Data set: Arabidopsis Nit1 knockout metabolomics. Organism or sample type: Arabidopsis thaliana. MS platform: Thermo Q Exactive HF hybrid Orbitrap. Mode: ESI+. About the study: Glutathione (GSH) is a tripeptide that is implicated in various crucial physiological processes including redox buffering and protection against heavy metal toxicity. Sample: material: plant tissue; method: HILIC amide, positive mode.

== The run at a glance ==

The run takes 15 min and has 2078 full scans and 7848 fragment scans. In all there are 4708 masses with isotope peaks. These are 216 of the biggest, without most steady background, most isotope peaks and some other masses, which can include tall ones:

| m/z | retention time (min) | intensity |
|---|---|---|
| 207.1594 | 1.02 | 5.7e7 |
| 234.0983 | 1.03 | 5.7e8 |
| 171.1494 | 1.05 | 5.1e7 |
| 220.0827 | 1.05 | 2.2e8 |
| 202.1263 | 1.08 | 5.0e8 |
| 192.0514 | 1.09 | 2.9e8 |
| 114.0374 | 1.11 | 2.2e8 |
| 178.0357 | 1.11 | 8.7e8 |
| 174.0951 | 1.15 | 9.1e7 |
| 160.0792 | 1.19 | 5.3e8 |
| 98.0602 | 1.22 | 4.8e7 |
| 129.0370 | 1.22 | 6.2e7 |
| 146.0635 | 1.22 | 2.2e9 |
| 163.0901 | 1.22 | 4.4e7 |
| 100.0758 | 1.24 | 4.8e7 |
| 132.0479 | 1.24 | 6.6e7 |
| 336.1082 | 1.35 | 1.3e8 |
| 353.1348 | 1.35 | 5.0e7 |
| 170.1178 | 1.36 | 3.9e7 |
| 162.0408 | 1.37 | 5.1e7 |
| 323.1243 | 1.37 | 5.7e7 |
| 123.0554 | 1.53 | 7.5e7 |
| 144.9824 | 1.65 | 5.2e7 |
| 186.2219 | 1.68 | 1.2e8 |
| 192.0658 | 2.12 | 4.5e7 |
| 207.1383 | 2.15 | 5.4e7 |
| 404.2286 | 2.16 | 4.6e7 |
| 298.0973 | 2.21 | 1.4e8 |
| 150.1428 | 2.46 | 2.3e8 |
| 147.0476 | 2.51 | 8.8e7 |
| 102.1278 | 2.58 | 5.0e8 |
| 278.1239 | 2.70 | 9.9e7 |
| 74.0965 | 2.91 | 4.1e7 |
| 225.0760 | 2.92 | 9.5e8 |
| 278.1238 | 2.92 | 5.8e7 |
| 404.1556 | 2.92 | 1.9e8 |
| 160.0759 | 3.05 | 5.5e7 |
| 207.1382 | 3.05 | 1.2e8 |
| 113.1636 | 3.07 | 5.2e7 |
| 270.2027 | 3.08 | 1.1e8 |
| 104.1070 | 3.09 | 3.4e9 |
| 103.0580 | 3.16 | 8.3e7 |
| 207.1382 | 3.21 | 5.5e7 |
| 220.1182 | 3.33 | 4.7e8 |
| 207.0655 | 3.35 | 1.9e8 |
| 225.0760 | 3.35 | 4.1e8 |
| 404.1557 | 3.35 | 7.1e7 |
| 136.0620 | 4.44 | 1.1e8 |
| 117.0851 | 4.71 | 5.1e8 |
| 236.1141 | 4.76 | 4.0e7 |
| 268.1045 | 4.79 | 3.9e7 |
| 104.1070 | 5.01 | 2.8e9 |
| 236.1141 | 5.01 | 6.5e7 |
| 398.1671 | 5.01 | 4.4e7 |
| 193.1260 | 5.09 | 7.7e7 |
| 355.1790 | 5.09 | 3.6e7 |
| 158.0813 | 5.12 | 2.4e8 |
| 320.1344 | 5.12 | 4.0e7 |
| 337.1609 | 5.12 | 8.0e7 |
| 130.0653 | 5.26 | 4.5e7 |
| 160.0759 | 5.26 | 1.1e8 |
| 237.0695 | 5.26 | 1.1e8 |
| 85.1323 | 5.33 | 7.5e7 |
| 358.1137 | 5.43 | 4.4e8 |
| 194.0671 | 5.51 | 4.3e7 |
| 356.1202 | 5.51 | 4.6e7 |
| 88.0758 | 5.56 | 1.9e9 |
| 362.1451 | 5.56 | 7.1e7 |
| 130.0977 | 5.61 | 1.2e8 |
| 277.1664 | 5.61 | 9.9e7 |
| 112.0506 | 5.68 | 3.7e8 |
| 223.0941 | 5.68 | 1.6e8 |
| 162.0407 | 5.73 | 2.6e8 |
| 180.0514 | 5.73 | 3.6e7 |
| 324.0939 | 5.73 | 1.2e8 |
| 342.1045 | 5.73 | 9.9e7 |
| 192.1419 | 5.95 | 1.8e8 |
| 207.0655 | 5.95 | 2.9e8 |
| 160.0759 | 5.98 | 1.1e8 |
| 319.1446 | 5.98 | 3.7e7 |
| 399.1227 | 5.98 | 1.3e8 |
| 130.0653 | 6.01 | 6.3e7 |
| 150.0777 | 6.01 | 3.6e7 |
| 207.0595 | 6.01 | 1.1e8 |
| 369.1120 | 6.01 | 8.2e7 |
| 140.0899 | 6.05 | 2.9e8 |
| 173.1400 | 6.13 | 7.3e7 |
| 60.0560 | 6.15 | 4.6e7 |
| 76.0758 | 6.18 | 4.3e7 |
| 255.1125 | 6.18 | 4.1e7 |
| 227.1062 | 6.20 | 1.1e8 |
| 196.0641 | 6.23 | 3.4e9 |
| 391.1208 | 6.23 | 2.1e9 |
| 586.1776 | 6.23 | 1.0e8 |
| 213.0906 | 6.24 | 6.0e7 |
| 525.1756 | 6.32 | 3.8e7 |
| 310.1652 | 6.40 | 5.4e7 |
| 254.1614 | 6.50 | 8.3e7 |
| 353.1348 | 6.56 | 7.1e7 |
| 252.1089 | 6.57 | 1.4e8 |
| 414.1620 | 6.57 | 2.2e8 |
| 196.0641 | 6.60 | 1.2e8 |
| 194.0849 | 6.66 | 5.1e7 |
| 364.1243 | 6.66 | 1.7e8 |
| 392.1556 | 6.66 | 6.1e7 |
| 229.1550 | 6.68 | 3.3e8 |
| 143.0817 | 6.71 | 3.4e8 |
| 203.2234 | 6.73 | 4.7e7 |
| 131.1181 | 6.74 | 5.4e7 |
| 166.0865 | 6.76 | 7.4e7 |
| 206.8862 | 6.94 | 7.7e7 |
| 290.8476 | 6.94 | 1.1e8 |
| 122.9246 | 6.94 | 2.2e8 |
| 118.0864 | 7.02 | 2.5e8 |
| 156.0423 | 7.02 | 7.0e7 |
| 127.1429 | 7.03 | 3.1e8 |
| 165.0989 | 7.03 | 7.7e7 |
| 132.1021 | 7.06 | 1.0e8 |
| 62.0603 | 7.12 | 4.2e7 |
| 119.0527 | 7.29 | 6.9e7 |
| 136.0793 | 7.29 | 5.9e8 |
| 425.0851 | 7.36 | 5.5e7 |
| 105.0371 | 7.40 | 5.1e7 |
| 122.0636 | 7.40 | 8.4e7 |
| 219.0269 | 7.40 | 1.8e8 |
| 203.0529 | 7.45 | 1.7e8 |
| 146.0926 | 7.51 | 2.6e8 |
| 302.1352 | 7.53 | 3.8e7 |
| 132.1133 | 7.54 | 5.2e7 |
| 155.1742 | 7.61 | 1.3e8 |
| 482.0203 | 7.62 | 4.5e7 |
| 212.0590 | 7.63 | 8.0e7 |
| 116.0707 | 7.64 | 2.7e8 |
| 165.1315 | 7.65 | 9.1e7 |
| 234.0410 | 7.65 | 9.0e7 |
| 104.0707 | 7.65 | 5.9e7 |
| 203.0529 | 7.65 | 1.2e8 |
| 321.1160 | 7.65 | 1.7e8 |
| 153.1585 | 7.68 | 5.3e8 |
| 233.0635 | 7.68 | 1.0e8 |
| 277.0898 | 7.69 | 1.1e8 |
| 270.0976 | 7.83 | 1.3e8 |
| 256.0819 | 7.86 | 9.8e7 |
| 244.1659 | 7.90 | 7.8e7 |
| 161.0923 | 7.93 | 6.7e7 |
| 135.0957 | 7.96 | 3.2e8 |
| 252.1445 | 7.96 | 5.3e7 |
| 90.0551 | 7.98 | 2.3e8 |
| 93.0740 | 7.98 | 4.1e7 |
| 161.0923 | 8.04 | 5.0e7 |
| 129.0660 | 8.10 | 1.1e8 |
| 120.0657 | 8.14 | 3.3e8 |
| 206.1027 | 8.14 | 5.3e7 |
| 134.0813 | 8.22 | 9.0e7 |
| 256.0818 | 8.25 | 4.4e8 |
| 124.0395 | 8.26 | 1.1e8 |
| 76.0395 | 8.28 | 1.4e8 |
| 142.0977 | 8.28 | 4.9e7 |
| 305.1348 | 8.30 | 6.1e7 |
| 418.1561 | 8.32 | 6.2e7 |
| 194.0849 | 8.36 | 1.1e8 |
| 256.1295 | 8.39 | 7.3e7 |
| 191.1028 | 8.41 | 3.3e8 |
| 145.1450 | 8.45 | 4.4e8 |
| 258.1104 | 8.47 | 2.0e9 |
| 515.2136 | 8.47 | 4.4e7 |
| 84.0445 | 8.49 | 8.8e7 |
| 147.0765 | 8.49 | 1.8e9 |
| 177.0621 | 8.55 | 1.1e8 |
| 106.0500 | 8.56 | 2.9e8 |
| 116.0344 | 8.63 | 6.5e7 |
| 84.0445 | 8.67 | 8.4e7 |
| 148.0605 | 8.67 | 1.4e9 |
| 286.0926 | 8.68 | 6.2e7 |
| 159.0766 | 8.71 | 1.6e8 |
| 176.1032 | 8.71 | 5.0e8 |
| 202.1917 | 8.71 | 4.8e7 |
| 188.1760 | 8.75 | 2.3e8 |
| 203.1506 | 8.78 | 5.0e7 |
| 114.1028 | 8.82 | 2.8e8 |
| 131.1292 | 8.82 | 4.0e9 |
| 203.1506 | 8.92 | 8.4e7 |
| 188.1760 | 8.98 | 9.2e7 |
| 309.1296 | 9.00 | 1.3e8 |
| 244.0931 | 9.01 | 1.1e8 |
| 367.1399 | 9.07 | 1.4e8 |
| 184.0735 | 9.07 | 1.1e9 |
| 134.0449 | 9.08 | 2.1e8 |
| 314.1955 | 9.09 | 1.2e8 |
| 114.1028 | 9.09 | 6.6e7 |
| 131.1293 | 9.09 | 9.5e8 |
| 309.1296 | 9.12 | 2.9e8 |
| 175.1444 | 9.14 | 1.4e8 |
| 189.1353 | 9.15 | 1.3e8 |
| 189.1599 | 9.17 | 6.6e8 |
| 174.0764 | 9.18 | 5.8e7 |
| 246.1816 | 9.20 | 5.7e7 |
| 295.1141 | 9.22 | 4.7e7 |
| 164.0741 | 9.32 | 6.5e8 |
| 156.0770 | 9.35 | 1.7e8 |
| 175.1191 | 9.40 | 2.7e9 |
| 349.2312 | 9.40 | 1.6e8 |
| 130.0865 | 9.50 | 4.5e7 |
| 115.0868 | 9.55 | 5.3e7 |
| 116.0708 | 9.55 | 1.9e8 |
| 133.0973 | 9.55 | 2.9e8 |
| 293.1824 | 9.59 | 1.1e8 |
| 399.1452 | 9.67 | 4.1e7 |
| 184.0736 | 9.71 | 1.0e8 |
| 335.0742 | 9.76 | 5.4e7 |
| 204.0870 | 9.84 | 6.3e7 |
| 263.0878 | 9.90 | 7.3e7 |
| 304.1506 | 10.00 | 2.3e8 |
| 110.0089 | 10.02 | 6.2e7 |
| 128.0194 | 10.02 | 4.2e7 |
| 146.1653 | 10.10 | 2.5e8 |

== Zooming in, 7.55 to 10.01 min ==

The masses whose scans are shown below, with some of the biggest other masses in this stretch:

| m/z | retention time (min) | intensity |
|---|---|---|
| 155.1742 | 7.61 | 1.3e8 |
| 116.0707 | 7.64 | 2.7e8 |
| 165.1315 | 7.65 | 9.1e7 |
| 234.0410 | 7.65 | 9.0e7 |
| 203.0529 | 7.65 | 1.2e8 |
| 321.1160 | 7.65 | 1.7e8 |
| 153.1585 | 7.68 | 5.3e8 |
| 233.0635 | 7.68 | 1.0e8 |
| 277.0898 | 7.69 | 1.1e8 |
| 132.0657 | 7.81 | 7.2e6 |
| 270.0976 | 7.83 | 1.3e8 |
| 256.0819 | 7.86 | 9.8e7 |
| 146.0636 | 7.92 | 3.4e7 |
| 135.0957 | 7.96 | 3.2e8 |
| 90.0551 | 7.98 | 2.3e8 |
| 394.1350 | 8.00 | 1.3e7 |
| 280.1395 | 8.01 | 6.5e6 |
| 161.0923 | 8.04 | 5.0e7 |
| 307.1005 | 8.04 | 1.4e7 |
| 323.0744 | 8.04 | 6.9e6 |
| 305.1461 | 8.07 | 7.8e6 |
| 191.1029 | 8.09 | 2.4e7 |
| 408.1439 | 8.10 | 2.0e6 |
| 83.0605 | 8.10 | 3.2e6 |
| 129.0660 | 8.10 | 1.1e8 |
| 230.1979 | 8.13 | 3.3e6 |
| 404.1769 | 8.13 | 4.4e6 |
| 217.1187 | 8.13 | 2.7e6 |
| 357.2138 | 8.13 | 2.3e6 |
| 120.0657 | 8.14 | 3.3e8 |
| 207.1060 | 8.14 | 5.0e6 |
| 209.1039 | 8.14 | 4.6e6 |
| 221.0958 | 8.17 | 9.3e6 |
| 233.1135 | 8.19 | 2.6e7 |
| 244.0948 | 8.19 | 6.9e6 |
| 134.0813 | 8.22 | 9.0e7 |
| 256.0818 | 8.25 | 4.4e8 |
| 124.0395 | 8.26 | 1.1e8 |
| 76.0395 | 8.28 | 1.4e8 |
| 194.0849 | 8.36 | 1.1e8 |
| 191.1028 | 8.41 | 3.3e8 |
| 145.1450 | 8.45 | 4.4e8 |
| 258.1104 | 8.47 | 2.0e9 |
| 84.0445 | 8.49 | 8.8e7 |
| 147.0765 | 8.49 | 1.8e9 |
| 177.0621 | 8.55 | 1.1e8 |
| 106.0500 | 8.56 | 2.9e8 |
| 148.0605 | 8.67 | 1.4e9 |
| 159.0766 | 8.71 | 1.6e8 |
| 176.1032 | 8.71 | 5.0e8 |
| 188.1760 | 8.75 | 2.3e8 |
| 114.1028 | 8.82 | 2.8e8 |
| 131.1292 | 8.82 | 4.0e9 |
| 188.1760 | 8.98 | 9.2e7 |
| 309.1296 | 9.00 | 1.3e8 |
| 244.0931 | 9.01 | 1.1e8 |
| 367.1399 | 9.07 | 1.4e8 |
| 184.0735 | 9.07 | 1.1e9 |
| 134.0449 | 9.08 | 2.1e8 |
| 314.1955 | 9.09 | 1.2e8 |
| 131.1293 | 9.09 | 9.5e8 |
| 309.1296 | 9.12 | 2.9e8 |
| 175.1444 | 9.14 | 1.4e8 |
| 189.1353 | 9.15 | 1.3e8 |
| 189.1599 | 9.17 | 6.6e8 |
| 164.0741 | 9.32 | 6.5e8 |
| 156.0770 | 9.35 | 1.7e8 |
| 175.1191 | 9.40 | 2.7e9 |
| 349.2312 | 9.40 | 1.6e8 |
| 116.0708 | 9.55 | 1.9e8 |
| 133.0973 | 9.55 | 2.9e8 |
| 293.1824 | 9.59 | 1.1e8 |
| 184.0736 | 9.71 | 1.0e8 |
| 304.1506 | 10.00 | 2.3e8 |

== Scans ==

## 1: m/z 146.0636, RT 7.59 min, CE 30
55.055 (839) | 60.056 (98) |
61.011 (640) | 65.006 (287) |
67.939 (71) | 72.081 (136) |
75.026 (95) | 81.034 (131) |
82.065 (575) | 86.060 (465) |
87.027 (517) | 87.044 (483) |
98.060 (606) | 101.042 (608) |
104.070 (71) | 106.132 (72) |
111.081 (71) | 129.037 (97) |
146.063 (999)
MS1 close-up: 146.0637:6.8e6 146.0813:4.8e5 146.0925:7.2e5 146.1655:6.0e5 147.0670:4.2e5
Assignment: The ion is C6H12NOS+.
Peak assignments: 55.055 C4H7+ | 61.011 C2H5S+ | 65.006 CH5OS+ | 72.081 C4H10N+ | 75.026 C3H7S+ | 81.034 C5H5O+ | 82.065 C5H8N+ | 86.060 C4H8NO+ | 87.027 C4H7S+ | 98.060 C5H8NO+ | 101.042 C5H9S+ | 129.037 C6H9OS+ | 146.063 precursor

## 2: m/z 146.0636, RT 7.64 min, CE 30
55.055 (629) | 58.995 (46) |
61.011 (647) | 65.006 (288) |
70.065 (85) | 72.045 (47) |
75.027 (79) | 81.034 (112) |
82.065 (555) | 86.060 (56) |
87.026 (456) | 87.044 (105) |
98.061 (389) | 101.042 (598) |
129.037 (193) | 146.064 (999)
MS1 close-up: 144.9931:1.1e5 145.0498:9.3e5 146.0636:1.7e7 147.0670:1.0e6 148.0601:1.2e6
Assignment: The ion is C6H12NOS+.
Peak assignments: 55.055 C4H7+ | 58.995 C2H3S+ | 61.011 C2H5S+ | 65.006 CH5OS+ | 70.065 C4H8N+ | 72.045 C3H6NO+ | 75.027 C3H7S+ | 81.034 C5H5O+ | 82.065 C5H8N+ | 86.060 C4H8NO+ | 87.026 C4H7S+ | 98.061 C5H8NO+ | 101.042 C5H9S+ | 129.037 C6H9OS+ | 146.064 precursor

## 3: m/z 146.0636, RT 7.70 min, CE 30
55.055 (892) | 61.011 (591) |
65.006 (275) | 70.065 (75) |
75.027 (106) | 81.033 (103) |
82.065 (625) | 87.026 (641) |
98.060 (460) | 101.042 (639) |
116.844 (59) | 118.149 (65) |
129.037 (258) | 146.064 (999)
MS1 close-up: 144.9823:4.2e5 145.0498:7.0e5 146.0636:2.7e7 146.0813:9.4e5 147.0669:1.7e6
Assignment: The ion is C6H12NOS+.
Peak assignments: 55.055 C4H7+ | 61.011 C2H5S+ | 65.006 CH5OS+ | 70.065 C4H8N+ | 75.027 C3H7S+ | 81.033 C5H5O+ | 82.065 C5H8N+ | 87.026 C4H7S+ | 98.060 C5H8NO+ | 101.042 C5H9S+ | 129.037 C6H9OS+ | 146.064 precursor

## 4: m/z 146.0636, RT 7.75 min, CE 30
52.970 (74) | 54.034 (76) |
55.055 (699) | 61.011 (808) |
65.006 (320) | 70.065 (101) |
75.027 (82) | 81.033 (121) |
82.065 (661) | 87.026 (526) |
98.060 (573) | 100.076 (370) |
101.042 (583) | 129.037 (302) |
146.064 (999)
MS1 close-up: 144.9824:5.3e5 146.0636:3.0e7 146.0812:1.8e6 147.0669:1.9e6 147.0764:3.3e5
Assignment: The ion is C6H12NOS+.
Peak assignments: 54.034 C3H4N+ | 55.055 C4H7+ | 61.011 C2H5S+ | 65.006 CH5OS+ | 70.065 C4H8N+ | 75.027 C3H7S+ | 81.033 C5H5O+ | 82.065 C5H8N+ | 87.026 C4H7S+ | 98.060 C5H8NO+ | 100.076 C5H10NO+ | 101.042 C5H9S+ | 129.037 C6H9OS+ | 146.064 precursor

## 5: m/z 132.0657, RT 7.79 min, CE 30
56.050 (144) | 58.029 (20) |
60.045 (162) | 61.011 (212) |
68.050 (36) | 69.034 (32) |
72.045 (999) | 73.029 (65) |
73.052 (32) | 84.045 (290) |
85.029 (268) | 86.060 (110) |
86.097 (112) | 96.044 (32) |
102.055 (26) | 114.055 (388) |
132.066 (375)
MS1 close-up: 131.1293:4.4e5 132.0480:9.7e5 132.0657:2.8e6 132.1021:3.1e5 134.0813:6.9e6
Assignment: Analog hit: Glucosamine | NC1C(O)OC(CO)C(O)C1O | [M+H-H2O]+ | delta -30.0106 | -CH2O. Ion formula C5H10NO3+. Treat the relationship as a lead only.
Peak assignments: 56.050 C3H6N+ | 58.029 C2H4NO+ | 60.045 C2H6NO+ | 68.050 C4H6N+ | 69.034 C4H5O+ | 72.045 C3H6NO+ | 73.029 C3H5O2+ | 84.045 C4H6NO+ | 85.029 C4H5O2+ | 86.060 C4H8NO+ | 96.044 C5H6NO+ | 102.055 C4H8NO2+ | 114.055 C5H8NO2+ | 132.066 precursor

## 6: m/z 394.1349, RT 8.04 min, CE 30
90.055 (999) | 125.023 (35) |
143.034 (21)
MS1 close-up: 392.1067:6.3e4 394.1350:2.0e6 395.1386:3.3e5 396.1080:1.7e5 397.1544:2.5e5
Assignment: The ion is C15H24NO11+.
Peak assignments: 90.055 C3H8NO2+

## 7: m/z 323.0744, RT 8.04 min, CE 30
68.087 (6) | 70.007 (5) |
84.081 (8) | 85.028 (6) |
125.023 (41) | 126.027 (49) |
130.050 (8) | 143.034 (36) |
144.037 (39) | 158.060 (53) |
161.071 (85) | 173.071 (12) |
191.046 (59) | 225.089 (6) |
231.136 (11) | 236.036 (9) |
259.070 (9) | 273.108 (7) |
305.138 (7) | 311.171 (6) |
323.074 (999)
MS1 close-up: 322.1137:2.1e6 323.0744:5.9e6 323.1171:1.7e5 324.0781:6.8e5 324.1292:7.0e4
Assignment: The ion is C10H20KO9+. This ion alone may not settle the call.

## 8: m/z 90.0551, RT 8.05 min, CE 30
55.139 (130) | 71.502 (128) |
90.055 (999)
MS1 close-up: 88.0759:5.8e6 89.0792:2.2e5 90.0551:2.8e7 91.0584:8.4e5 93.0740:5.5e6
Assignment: Tentative composition C3H8NO2+. A better scan would help confirm this.

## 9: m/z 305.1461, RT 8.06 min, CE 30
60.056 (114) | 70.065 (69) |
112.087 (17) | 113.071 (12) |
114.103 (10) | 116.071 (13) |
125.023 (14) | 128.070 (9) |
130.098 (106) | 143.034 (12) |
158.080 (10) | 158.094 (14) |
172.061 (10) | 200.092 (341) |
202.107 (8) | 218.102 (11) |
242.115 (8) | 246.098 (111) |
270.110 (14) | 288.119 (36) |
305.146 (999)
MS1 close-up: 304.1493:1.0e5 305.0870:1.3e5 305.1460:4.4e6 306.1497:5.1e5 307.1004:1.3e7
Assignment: Tentatively Nopaline, N=C(N)NCCCC(NC(CCC(=O)O)C(=O)O)C(=O)O (C11H20N4O6, [M+H]+).
Chance of each structure for C11H20N4O6 [M+H]+: Nopaline, N=C(N)NCCCC(NC(CCC(=O)O)C(=O)O)C(=O)O 62% | NNC=NCCCC(NC(CCC(=O)O)C(=O)O)C(=O)O 4% | not listed 34%
Peak assignments: 70.065 C4H8N+ | 112.087 C5H10N3+ | 125.023 C6H5O3+ | 130.098 C5H12N3O+ | 200.092 C9H14NO4+ | 246.098 C10H16NO6+ | 288.119 C11H18N3O6+ | 305.146 precursor

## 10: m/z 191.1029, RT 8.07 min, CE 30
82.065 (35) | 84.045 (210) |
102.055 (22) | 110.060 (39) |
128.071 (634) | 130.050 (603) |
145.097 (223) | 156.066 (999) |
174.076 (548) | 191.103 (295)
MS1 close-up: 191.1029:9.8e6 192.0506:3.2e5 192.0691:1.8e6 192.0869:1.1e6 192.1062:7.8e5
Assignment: Tentatively 5-amino-2-(2-hydroxyethylamino)-5-oxopentanoic acid, NC(=O)CCC(NCCO)C(=O)O (C7H14N2O4, [M+H]+).
Chance of each structure for C7H14N2O4 [M+H]+: 5-amino-2-(2-hydroxyethylamino)-5-oxopentanoic acid, NC(=O)CCC(NCCO)C(=O)O 56% | not listed 44%
Peak assignments: 84.045 C4H6NO+ | 128.071 C6H10NO2+ | 130.050 C5H8NO3+ | 145.097 C6H13N2O2+ | 156.066 C7H10NO3+ | 174.076 C7H12NO4+ | 191.103 precursor

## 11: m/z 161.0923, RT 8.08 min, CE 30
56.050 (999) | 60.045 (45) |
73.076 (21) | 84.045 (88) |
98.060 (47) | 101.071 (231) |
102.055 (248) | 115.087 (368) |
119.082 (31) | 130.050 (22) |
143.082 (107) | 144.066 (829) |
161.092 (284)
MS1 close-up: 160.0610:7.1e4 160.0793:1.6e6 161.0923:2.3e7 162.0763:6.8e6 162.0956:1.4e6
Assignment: Tentatively 4-Acetamido-2-aminobutanoic acid, CC(=O)NCCC(N)C(=O)O (C6H12N2O3, [M+H]+). Likely class: Carboxylic acids and derivatives.
Chance of each structure for C6H12N2O3 [M+H]+: 4-Acetamido-2-aminobutanoic acid, CC(=O)NCCC(N)C(=O)O 64% | 2-acetamido-4-aminobutanoic acid, CC(=O)NC(CCN)C(=O)O 8% | not listed 28%
Peak assignments: 56.050 C3H6N+ | 60.045 C2H6NO+ | 84.045 C4H6NO+ | 98.060 C5H8NO+ | 101.071 C4H9N2O+ | 102.055 C4H8NO2+ | 115.087 C5H11N2O+ | 143.082 C6H11N2O2+ | 144.066 C6H10NO3+ | 161.092 precursor

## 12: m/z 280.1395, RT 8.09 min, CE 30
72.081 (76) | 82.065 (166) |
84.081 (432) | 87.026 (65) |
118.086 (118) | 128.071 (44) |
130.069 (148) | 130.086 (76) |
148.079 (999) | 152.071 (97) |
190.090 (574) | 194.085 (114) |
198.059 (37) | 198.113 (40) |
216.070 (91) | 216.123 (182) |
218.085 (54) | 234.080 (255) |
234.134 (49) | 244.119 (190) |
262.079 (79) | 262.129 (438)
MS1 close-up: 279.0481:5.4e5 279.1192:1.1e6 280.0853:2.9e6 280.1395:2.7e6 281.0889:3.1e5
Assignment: Likely formula C11H21NO7 ([M+H]+, ion C11H22NO7+). Much of the strong signal is not assigned to this ion. The spectrum may be mixed.

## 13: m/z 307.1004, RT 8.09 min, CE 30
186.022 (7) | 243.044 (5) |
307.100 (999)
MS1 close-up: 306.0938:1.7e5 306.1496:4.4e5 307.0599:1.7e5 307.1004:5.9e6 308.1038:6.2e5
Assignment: The ion is C10H20NaO9+. This ion alone may not settle the call.

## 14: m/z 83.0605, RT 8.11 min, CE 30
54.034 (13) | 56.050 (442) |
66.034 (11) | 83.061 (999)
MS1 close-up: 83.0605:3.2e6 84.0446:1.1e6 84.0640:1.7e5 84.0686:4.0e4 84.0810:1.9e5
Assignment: Likely formula C4H6N2 ([M+H]+, ion C4H7N2+).
Chance of each structure for C4H6N2 [M+H]+: Fomepizole, Cc1cn[nH]c1 18% | not listed 82%
Peak assignments: 56.050 C3H6N+ | 83.061 precursor

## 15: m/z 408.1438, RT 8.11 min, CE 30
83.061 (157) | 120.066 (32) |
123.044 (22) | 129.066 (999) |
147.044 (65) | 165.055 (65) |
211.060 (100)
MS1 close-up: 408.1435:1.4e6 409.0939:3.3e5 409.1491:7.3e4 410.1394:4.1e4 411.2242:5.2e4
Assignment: Tentative formulas, best first: C15H26N3O8S+ 0.85. The first would be C15H25N3O8S as [M+H]+. Under C15H26N3O8S+: assigned product ions: 211.060 C10H11O5+, 165.055 C9H9O3+, 147.044 C9H7O2+, 129.066 C5H9N2O2+, 83.061 C4H7N2+.

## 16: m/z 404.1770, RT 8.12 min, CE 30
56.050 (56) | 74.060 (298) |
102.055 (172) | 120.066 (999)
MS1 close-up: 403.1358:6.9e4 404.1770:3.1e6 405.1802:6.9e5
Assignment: Tentative composition C14H30NO12+.
Peak assignments: 56.050 C3H6N+ | 74.060 C3H8NO+ | 102.055 C4H8NO2+ | 120.066 C4H10NO3+

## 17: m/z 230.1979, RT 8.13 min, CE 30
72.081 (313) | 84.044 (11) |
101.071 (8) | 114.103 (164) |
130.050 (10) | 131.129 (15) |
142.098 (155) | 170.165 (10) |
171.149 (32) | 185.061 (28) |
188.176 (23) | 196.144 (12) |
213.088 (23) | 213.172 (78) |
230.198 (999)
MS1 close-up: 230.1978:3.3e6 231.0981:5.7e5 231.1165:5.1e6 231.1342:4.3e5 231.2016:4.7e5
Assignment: Likely formula C10H23N5O ([M+H]+, ion C10H24N5O+).
Chance of each structure for C10H23N5O [M+H]+: CC(C)C(N)C(=O)NCCCCNC(=N)N (in silico) 15% | CC(C)C(NC(=O)C(N)CCCN)C(=N)N 4% | N=C(NCCCCN)NCCCCNC=O (in silico) 3% | not listed 78%
Peak assignments: 72.081 C4H10N+ | 114.103 C5H12N3+ | 131.129 C5H15N4+ | 142.098 C6H12N3O+ | 171.149 C9H19N2O+ | 188.176 C9H22N3O+ | 230.198 precursor

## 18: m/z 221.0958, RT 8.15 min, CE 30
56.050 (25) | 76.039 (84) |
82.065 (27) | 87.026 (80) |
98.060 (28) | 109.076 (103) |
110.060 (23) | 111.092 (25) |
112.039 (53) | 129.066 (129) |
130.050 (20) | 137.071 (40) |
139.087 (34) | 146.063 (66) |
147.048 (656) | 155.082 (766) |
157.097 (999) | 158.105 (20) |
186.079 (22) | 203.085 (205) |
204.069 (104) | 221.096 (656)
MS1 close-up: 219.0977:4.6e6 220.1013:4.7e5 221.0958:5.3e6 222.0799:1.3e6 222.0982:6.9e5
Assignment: Likely formula C8H16N2O3S ([M+H]+, ion C8H17N2O3S+).
Peak assignments: 76.039 C2H6NO2+ | 87.026 C4H7S+ | 109.076 C6H9N2+ | 112.039 C5H6NO2+ | 129.066 C5H9N2O2+ | 137.071 C7H9N2O+ | 146.063 C6H12NOS+ | 147.048 C6H11O2S+ | 155.082 C7H11N2O2+ | 157.097 C7H13N2O2+ | 203.085 C8H15N2O2S+ | 204.069 C8H14NO3S+ | 221.096 precursor

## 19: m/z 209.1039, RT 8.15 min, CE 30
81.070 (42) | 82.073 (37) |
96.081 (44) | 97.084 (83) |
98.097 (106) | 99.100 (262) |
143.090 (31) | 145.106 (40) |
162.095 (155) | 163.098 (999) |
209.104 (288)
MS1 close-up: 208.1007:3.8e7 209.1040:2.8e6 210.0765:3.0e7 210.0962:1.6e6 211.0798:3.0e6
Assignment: The ion is C8H18NO3S+. The selected precursor is its M+1 isotope peak.

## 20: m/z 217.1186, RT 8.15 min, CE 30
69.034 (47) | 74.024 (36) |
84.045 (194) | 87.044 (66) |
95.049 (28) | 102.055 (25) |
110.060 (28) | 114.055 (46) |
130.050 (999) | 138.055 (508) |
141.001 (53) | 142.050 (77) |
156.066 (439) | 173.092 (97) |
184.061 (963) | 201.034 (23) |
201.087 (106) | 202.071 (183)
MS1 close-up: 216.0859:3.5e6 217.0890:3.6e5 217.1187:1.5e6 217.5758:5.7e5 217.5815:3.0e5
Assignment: Likely formula C9H16N2O4 ([M+H]+, ion C9H17N2O4+). Likely class: Carboxylic acids and derivatives.
Peak assignments: 69.034 C4H5O+ | 84.045 C4H6NO+ | 87.044 C4H7O2+ | 114.055 C5H8NO2+ | 130.050 C5H8NO3+ | 138.055 C7H8NO2+ | 142.050 C6H8NO3+ | 156.066 C7H10NO3+ | 173.092 C7H13N2O3+ | 201.087 C8H13N2O4+

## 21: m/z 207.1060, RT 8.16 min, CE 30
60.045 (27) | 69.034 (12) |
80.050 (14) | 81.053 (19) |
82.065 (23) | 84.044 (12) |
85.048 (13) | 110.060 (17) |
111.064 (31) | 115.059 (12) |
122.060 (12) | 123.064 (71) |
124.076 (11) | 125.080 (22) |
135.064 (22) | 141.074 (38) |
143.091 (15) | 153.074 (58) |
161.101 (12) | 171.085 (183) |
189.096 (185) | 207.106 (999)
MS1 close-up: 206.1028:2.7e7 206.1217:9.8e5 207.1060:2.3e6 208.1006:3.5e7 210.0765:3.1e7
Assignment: The ion is C8H16NO5+. The selected precursor is its M+1 isotope peak.

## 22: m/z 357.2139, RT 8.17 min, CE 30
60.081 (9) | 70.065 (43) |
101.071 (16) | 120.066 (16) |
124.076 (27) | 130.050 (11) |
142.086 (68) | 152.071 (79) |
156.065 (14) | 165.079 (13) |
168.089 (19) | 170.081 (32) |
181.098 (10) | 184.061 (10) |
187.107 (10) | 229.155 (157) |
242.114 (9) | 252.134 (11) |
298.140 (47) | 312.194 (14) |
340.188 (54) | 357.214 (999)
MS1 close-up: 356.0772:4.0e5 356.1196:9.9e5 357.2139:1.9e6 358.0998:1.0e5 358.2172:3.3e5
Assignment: Tentative composition C16H29N4O5+. Likely class: Carboxylic acids and derivatives.
Peak assignments: 60.081 C3H10N+ | 70.065 C4H8N+ | 101.071 C4H9N2O+ | 120.066 C4H10NO3+ | 124.076 C7H10NO+ | 130.050 C5H8NO3+ | 142.086 C7H12NO2+ | 152.071 C8H10NO2+ | 156.065 C7H10NO3+ | 168.089 C8H12N2O2+• | 170.081 C8H12NO3+ | 181.098 C9H13N2O2+ | 184.061 C8H10NO4+ | 187.107 C8H15N2O3+ | 229.155 C11H21N2O3+ | 242.114 C10H16N3O4+ | 252.134 C12H18N3O3+ | 298.140 C13H20N3O5+ | 340.188 C16H26N3O5+ | 357.214 precursor

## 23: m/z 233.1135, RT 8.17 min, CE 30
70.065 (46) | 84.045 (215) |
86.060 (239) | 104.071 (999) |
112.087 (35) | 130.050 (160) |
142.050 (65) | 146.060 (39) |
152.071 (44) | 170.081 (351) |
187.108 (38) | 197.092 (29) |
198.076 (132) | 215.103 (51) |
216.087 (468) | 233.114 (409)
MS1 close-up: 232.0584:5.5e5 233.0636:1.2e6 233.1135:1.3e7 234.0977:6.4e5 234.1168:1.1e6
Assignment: Tentatively CC(CNC(=O)CCC(N)C(=O)O)C(=O)O (C9H16N2O5, [M+H]+). Likely class: Carboxylic acids and derivatives.
Chance of each structure for C9H16N2O5 [M+H]+: CC(CNC(=O)CCC(N)C(=O)O)C(=O)O 55% | gamma-Glutamyl-GABA, NC(CCC(=O)NCCCC(=O)O)C(=O)O 14% | not listed 31%
Peak assignments: 70.065 C4H8N+ | 84.045 C4H6NO+ | 86.060 C4H8NO+ | 104.071 C4H10NO2+ | 130.050 C5H8NO3+ | 142.050 C6H8NO3+ | 152.071 C8H10NO2+ | 170.081 C8H12NO3+ | 198.076 C9H12NO4+ | 215.103 C9H15N2O4+ | 216.087 C9H14NO5+ | 233.114 precursor

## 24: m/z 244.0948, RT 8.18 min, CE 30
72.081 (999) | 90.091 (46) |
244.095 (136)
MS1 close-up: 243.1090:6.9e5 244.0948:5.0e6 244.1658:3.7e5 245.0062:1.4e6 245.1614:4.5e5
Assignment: Tentatively CN(C)CCOP(=O)(O)OCC(O)CO (C7H18NO6P, [M+H]+). Likely class: Organic phosphoric acids and derivatives.
Chance of each structure for C7H18NO6P [M+H]+: CN(C)CCOP(=O)(O)OCC(O)CO 53% | not listed 47%
Peak assignments: 72.081 C4H10N+ | 90.091 C4H12NO+ | 244.095 precursor

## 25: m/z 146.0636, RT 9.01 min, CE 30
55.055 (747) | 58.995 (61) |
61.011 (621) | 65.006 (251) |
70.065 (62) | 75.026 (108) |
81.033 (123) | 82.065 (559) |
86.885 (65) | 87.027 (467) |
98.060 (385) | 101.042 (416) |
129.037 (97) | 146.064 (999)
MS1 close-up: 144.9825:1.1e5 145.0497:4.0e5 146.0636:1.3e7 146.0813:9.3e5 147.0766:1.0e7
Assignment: The ion is C6H12NOS+.
Peak assignments: 55.055 C4H7+ | 58.995 C2H3S+ | 61.011 C2H5S+ | 65.006 CH5OS+ | 70.065 C4H8N+ | 75.026 C3H7S+ | 81.033 C5H5O+ | 82.065 C5H8N+ | 87.027 C4H7S+ | 98.060 C5H8NO+ | 101.042 C5H9S+ | 129.037 C6H9OS+ | 146.064 precursor

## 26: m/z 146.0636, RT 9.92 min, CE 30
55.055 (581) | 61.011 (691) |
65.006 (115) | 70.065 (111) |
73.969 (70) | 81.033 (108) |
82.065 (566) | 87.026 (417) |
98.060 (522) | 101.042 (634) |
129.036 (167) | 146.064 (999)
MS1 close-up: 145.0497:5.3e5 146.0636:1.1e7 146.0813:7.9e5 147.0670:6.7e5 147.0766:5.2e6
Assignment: The ion is C6H12NOS+.
Peak assignments: 55.055 C4H7+ | 61.011 C2H5S+ | 65.006 CH5OS+ | 70.065 C4H8N+ | 73.969 CNOS+ | 81.033 C5H5O+ | 82.065 C5H8N+ | 87.026 C4H7S+ | 98.060 C5H8NO+ | 101.042 C5H9S+ | 129.036 C6H9OS+ | 146.064 precursor

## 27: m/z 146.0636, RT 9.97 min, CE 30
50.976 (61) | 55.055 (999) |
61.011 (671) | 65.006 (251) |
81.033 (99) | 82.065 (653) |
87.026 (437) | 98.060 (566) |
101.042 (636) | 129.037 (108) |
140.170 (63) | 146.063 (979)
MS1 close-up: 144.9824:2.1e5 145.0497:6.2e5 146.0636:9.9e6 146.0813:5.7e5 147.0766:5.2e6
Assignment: The ion is C6H12NOS+. Likely class: Sulfoxides.
Peak assignments: 55.055 C4H7+ | 61.011 C2H5S+ | 65.006 CH5OS+ | 81.033 C5H5O+ | 82.065 C5H8N+ | 87.026 C4H7S+ | 98.060 C5H8NO+ | 101.042 C5H9S+ | 129.037 C6H9OS+ | 146.063 precursor

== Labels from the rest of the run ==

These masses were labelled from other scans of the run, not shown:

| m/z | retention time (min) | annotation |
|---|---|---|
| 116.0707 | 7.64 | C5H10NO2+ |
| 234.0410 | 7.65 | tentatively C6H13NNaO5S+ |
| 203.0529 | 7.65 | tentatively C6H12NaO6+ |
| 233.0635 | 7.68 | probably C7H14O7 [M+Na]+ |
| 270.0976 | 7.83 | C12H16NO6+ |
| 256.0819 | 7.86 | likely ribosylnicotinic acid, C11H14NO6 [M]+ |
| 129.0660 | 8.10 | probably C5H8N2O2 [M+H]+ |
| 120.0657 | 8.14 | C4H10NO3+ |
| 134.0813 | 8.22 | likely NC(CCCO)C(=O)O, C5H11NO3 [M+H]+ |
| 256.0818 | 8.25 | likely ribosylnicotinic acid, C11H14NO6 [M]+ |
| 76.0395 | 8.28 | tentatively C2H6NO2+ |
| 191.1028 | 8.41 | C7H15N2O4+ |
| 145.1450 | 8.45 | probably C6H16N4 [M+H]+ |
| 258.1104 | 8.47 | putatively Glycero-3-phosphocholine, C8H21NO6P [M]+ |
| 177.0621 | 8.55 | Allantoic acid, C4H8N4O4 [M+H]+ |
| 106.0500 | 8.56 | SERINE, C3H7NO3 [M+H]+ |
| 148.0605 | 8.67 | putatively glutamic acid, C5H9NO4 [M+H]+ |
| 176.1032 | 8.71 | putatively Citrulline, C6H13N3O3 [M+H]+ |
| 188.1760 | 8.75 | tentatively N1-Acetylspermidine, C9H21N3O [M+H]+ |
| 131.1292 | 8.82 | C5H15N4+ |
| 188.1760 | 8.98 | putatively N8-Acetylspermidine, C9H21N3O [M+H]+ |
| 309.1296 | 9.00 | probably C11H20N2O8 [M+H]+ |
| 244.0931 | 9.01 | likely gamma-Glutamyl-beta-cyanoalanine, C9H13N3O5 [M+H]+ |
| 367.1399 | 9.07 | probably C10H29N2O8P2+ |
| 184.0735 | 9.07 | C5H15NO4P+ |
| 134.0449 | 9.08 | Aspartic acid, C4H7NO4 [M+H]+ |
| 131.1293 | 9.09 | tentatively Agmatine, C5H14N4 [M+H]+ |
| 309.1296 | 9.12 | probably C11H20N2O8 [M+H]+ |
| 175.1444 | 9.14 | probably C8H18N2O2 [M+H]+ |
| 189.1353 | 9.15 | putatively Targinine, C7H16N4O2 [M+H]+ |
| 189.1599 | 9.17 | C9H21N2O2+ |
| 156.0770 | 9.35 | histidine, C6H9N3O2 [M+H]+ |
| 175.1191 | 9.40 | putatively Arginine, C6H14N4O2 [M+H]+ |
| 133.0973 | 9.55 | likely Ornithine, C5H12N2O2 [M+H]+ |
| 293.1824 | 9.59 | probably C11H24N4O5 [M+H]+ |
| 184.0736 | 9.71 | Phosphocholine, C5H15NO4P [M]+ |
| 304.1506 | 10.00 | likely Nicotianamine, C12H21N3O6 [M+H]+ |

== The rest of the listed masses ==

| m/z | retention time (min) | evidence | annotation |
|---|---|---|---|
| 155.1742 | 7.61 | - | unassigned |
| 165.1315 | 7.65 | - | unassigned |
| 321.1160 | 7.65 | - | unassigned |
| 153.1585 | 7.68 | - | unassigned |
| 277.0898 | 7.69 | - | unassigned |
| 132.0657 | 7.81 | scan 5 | C5H10NO3+ |
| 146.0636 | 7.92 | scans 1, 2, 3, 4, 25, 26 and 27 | C6H12NOS+ |
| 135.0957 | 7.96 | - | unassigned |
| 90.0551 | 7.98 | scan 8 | tentatively C3H8NO2+ |
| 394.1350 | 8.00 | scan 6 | C15H24NO11+ |
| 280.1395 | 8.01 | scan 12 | probably C11H21NO7 [M+H]+ (the spectrum may be mixed) |
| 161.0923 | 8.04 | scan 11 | tentatively 4-Acetamido-2-aminobutanoic acid, C6H12N2O3 [M+H]+ |
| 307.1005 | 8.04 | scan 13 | probably C10H20NaO9+ |
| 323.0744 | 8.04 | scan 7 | probably C10H20KO9+ |
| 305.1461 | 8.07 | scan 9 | tentatively Nopaline, C11H20N4O6 [M+H]+ |
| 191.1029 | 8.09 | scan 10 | tentatively 5-amino-2-(2-hydroxyethylamino)-5-oxopentanoic acid, C7H14N2O4 [M+H]+ |
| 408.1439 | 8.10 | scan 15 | unassigned |
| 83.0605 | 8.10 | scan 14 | probably C4H6N2 [M+H]+ |
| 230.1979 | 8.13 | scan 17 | probably C10H23N5O [M+H]+ |
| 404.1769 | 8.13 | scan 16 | tentatively C14H30NO12+ |
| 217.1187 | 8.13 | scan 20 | probably C9H16N2O4 [M+H]+ |
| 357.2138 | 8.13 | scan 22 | tentatively C16H29N4O5+ |
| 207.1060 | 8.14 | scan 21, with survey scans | probably an isotope peak of 206.1027 |
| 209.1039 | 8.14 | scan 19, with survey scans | probably an isotope peak of 206.1027 |
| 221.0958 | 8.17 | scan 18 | probably C8H16N2O3S [M+H]+ |
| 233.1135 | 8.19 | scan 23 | tentatively CC(CNC(=O)CCC(N)C(=O)O)C(=O)O, C9H16N2O5 [M+H]+ |
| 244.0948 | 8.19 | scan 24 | tentatively CN(C)CCOP(=O)(O)OCC(O)CO, C7H18NO6P [M+H]+ |
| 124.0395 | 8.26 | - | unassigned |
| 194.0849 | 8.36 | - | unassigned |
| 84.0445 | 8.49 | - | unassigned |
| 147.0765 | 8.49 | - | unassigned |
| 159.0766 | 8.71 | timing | probably [M+H-NH3]+ of the molecule that gives 176.1032 (putatively Citrulline) |
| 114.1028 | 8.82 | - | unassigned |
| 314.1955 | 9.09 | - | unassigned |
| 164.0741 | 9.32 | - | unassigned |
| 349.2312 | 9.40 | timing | probably [2M+H]+ of the molecule that gives 175.1191 (putatively Arginine) |
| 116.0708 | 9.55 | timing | probably [M+H-NH3]+ of the molecule that gives 133.0973 (likely Ornithine) |

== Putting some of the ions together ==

- At 8.71 min, 2 masses probably come from one molecule, putatively Citrulline (C6H13N3O3): 176.1032 [M+H]+ and 159.0766 [M+H-NH3]+.
- At 9.40 min, 2 masses probably come from one molecule, putatively Arginine (C6H14N4O2): 175.1191 [M+H]+ and 349.2312 [2M+H]+.
- At 9.55 min, 2 masses probably come from one molecule, likely Ornithine (C5H12N2O2): 133.0973 [M+H]+ and 116.0708 [M+H-NH3]+.